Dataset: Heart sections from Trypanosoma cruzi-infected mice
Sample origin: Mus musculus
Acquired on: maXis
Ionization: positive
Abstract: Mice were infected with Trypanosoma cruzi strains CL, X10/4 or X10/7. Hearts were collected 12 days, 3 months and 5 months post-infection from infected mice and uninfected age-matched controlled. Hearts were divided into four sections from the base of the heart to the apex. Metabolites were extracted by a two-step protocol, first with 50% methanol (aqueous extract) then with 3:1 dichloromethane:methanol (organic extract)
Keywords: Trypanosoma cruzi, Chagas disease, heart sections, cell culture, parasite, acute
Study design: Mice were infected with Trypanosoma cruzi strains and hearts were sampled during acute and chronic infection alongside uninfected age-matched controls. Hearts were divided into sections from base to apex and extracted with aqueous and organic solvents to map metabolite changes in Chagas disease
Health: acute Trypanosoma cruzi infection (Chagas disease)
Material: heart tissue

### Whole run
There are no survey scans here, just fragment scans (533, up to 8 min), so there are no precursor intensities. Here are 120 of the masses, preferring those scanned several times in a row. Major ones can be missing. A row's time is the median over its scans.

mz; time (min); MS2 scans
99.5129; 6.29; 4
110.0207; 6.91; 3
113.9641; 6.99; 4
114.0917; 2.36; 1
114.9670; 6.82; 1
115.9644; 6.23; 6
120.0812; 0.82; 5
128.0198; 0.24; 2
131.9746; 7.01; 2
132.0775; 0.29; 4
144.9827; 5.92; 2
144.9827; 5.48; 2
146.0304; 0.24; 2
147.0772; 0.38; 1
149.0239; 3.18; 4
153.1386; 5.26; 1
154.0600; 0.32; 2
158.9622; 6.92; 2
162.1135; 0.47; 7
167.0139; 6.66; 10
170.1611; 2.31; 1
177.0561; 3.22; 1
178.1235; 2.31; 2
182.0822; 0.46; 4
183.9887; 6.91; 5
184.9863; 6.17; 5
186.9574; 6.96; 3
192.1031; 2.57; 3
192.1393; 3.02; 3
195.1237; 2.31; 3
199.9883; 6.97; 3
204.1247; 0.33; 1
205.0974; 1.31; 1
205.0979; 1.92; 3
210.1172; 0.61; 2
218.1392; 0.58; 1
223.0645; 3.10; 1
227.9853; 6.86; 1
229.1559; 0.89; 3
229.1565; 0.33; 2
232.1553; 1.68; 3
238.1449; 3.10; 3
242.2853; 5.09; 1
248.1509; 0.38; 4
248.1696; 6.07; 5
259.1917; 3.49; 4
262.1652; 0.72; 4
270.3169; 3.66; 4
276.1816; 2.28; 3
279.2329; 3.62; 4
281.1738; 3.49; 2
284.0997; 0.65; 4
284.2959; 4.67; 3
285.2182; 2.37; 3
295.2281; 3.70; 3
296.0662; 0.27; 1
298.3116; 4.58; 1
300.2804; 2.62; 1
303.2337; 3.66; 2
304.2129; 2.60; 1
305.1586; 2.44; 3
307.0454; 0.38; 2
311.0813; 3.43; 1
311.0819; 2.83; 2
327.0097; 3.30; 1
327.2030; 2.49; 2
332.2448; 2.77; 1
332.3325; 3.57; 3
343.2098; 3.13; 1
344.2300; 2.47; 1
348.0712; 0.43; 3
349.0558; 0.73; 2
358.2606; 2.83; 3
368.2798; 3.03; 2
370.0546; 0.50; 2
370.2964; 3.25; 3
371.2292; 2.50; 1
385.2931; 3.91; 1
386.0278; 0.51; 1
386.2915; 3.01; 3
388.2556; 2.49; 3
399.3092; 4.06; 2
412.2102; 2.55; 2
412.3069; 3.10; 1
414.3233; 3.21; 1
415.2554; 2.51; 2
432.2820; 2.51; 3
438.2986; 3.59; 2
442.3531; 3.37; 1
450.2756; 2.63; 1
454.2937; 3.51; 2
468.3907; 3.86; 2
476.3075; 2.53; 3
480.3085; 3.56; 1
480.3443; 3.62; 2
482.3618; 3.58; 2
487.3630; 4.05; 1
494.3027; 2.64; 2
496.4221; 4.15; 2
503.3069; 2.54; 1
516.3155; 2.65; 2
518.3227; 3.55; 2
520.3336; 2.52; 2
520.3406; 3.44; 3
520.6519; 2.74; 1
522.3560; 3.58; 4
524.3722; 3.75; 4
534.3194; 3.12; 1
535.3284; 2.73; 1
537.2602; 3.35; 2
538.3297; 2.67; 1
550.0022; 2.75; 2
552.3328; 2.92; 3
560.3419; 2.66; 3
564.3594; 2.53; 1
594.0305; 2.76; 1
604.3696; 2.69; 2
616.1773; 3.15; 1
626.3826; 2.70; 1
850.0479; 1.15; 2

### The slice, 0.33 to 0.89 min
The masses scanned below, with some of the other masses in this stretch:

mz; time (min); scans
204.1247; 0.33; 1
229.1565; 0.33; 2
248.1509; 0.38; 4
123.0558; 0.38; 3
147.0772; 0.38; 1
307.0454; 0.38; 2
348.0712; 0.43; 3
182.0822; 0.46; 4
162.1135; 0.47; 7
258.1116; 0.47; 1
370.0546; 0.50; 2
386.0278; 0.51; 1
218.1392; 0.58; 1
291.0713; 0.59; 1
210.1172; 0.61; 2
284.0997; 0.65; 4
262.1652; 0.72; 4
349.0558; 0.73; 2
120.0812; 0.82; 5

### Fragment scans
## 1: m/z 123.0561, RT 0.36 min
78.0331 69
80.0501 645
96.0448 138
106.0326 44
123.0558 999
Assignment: [M+H]+ of C6H6N2O, probably Nicotinamide, NC(=O)c1cccnc1. Confidence 0.90. Class: Pyridines and derivatives.
Assigned peaks: m/z 78.0331 C5H4N+ loss of CH3NO | m/z 80.0501 C5H6N+ loss of HNCO | m/z 96.0448 C5H6NO+ loss of HCN | m/z 123.0558 C6H7N2O+ (precursor)
Possible structures for C6H6N2O [M+H]+ (probability): Nicotinamide, NC(=O)c1cccnc1: 90% | other: 10%

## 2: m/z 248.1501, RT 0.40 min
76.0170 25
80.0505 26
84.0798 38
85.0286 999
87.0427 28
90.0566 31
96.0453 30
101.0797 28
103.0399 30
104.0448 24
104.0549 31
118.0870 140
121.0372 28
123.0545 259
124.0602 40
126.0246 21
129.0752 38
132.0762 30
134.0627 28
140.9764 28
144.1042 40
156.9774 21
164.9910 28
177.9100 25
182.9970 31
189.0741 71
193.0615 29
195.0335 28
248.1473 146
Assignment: A weak lead: CAR 4:0;O, C11H21NO5, [M+H]+. Confidence 0.57.
Assigned peaks: m/z 85.0286 C4H5O2+ | m/z 118.0870 C5H12NO2+ | m/z 248.1473 C11H22NO5+ (precursor)

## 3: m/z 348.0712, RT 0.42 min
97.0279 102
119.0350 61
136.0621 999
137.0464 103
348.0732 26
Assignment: [M+H]+ of C10H14N5O7P, probably adenosine 5'-monophosphate, Nc1ncnc2c1ncn2C1OC(COP(=O)(O)O)C(O)C1O. Confidence 0.77. Class: Purine nucleotides.
Assigned peaks: m/z 97.0279 C5H5O2+ | m/z 348.0732 C10H15N5O7P+ (precursor)
Possible structures for C10H14N5O7P [M+H]+ (probability): adenosine 5'-monophosphate, Nc1ncnc2c1ncn2C1OC(COP(=O)(O)O)C(O)C1O: 77% | 2'-Adenylic acid, Nc1ncnc2c1ncn2C1OC(CO)C(O)C1OP(=O)(O)O: 4% | 3'-AMP, Nc1ncnc2c1ncn2C1OC(CO)C(OP(=O)(O)O)C1O: 3% | other: 16%

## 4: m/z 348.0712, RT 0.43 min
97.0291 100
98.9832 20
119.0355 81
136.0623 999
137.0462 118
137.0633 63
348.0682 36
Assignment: [M+H]+ of C10H14N5O7P, probably adenosine 5'-monophosphate, Nc1ncnc2c1ncn2C1OC(COP(=O)(O)O)C(O)C1O. Confidence 0.80. Class: Purine nucleotides.
Assigned peaks: m/z 97.0291 C5H5O2+ | m/z 348.0682 C10H15N5O7P+ (precursor)
Possible structures for C10H14N5O7P [M+H]+ (probability): adenosine 5'-monophosphate, Nc1ncnc2c1ncn2C1OC(COP(=O)(O)O)C(O)C1O: 80% | 3'-AMP, Nc1ncnc2c1ncn2C1OC(CO)C(OP(=O)(O)O)C1O: 3% | other: 17%

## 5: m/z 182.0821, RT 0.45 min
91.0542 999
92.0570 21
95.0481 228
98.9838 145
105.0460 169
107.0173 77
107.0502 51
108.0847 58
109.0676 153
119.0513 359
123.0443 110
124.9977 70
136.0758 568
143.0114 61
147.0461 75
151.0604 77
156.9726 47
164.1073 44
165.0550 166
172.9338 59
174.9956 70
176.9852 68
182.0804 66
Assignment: [M+H]+ of C9H11NO3, probably Tyrosine, NC(Cc1ccc(O)cc1)C(=O)O. Confidence 0.83. Class: Carboxylic acids and derivatives. A better scan would help confirm this.
Assigned peaks: m/z 91.0542 C7H7+ benzyl/tropylium | m/z 95.0481 C6H7O+ (piece *c1ccc(O)cc1) | m/z 123.0443 C7H7O2+ loss of C2H5NO | m/z 136.0758 C8H10NO+ tyrosine immonium | m/z 165.0550 C9H9O3+ loss of NH3 | m/z 182.0804 C9H12NO3+ (precursor)
Possible structures for C9H11NO3 [M+H]+ (probability): Tyrosine, NC(Cc1ccc(O)cc1)C(=O)O: 83% | other: 17%

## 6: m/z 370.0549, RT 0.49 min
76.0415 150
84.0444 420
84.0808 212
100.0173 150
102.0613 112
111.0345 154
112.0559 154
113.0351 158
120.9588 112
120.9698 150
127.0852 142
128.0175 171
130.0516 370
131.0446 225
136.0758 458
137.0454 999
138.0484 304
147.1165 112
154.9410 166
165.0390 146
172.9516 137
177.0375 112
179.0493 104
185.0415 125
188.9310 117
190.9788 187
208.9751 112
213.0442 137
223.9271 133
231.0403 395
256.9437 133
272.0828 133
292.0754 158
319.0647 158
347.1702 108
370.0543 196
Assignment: Elutes with scan 3, and together they fit one molecule, C10H14N5O7P, as [M+H]+ there and [M+Na]+ here. So this ion is probably C10H14N5NaO7P+.
Assigned peaks: m/z 84.0444 C4H6NO+ | m/z 84.0808 C5H10N+ | m/z 120.9698 C2H2O4P+ | m/z 213.0442 C8H10N2O3P+ | m/z 370.0543 C10H14N5NaO7P+ (precursor)

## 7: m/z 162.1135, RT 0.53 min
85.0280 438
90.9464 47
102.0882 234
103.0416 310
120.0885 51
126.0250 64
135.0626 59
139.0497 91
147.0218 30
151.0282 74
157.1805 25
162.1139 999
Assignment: Tentative composition C7H16NO3+. A better scan would help confirm this.

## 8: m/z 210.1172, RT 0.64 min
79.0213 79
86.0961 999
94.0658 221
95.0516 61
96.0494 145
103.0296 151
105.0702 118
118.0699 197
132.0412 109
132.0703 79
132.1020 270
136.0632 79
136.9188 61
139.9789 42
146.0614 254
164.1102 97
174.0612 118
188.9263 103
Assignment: Fragments with one fitting formula: 86.0961 C5H12N+. Commonly read as 86.0961 (leucine or isoleucine immonium), though other structures fit. Tentative formulas, best first: C8H20NO3S+ 0.09.

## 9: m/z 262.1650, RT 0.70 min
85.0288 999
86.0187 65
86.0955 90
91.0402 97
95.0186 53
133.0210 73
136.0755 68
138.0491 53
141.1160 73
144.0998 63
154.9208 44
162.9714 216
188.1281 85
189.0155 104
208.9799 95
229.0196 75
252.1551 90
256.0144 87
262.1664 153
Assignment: Tentative composition C12H24NO5+. A better scan would help confirm this. Confidence 0.89.
Assigned peaks: m/z 85.0288 C4H5O2+ | m/z 86.0955 C5H12N+ | m/z 91.0402 C3H7O3+ | m/z 136.0755 C8H10NO+ | m/z 188.1281 C9H18NO3+ loss of C3H6O2 | m/z 262.1664 C12H24NO5+ (precursor)

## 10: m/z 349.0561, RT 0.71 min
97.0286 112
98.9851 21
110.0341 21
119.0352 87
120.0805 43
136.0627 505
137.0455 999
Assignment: Tentatively Inosine-5'-monophosphate, O=c1nc[nH]c2c1ncn2C1OC(COP(=O)(O)O)C(O)C1O (C10H13N4O8P, [M+H]+). Confidence 0.67. Class: Purine nucleotides.
Assigned peaks: m/z 97.0286 C5H5O2+ | m/z 120.0805 C8H10N+
Possible structures for C10H13N4O8P [M+H]+ (probability): Inosine-5'-monophosphate, O=c1nc[nH]c2c1ncn2C1OC(COP(=O)(O)O)C(O)C1O: 67% | other: 33%

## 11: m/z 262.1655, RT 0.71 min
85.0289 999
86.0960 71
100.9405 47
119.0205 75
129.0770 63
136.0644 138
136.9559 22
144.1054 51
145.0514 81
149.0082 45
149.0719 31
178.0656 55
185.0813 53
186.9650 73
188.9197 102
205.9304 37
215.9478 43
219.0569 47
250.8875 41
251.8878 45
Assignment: Tentative composition C12H24NO5+. A better scan would help confirm this. Confidence 0.87.
Assigned peaks: m/z 85.0289 C4H5O2+ | m/z 86.0960 C5H12N+ | m/z 145.0514 C6H9O4+ | m/z 185.0813 C9H13O4+

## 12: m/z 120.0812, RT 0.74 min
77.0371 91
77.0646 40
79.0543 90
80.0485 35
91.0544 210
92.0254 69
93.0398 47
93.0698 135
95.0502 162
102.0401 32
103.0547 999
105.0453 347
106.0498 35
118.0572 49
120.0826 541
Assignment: Mass differences fit NH3 to 103.0547, HCN to 93.0698. Fragments with one fitting formula: 103.0547 C8H7+.

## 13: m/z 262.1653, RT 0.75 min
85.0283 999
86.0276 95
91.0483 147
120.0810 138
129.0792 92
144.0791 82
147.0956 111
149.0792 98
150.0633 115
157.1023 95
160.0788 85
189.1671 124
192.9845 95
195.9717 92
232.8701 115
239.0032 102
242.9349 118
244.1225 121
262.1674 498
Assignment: Likely formula C12H23NO5 ([M+H]+, ion C12H24NO5+). A better scan would help confirm this. Confidence 0.76.
Assigned peaks: m/z 85.0283 C4H5O2+ | m/z 120.0810 C8H10N+ | m/z 262.1674 C12H24NO5+ (precursor)

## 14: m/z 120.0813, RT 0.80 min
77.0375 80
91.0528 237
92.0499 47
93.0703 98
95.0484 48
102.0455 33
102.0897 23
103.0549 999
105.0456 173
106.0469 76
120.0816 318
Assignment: Ion formula C8H10N+; adduct and structure open. A better scan would help confirm this. Confidence 0.96.
Assigned peaks: m/z 77.0375 C6H5+ loss of C2H5N | m/z 91.0528 C7H7+ loss of CH3N | m/z 92.0499 C6H6N+ loss of C2H4 | m/z 93.0703 C7H9+ loss of HCN | m/z 103.0549 C8H7+ loss of NH3 | m/z 120.0816 C8H10N+ (precursor)

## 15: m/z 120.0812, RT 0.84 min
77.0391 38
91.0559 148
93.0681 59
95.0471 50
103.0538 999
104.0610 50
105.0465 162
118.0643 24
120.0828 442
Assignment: Ion formula C8H10N+; adduct and structure open. Confidence 1.00.
Assigned peaks: m/z 91.0559 C7H7+ loss of CH3N | m/z 103.0538 C8H7+ loss of NH3

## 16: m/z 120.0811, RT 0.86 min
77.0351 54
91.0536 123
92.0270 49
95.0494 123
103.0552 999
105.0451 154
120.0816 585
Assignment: Ion formula C8H10N+; adduct and structure open. Confidence 1.00.
Assigned peaks: m/z 91.0536 C7H7+ loss of CH3N | m/z 103.0552 C8H7+ loss of NH3 | m/z 120.0816 C8H10N+ (precursor)

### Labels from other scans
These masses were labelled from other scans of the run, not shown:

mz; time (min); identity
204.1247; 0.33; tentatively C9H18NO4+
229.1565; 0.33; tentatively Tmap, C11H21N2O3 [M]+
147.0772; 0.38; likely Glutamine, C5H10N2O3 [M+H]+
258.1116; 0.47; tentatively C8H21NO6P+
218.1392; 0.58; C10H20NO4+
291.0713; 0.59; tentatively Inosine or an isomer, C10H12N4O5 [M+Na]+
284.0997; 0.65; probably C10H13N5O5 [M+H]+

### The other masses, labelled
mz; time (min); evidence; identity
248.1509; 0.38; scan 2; tentatively CAR 4:0;O, C11H21NO5 [M+H]+
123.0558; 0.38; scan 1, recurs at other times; likely Nicotinamide, C6H6N2O [M+H]+ (perhaps background, or a peak's tail)
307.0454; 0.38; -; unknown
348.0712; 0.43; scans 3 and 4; likely adenosine 5'-monophosphate, C10H14N5O7P [M+H]+
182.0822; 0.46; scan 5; likely Tyrosine, C9H11NO3 [M+H]+
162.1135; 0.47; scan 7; tentatively C7H16NO3+
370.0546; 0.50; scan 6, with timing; probably [M+Na]+ of the molecule that gives 348.0712 (likely adenosine 5'-monophosphate)
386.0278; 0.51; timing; probably [M+K]+ of the molecule that gives 348.0712 (likely adenosine 5'-monophosphate)
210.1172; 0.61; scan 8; unknown
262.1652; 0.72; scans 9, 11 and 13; probably C12H23NO5 [M+H]+
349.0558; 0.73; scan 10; tentatively Inosine-5'-monophosphate, C10H13N4O8P [M+H]+
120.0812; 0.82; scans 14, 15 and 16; probably C8H10N+

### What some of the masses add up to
- At 0.43 min, 3 masses probably come from one molecule, likely adenosine 5'-monophosphate (C10H14N5O7P): 348.0712 [M+H]+, 370.0546 [M+Na]+ and 386.0278 [M+K]+.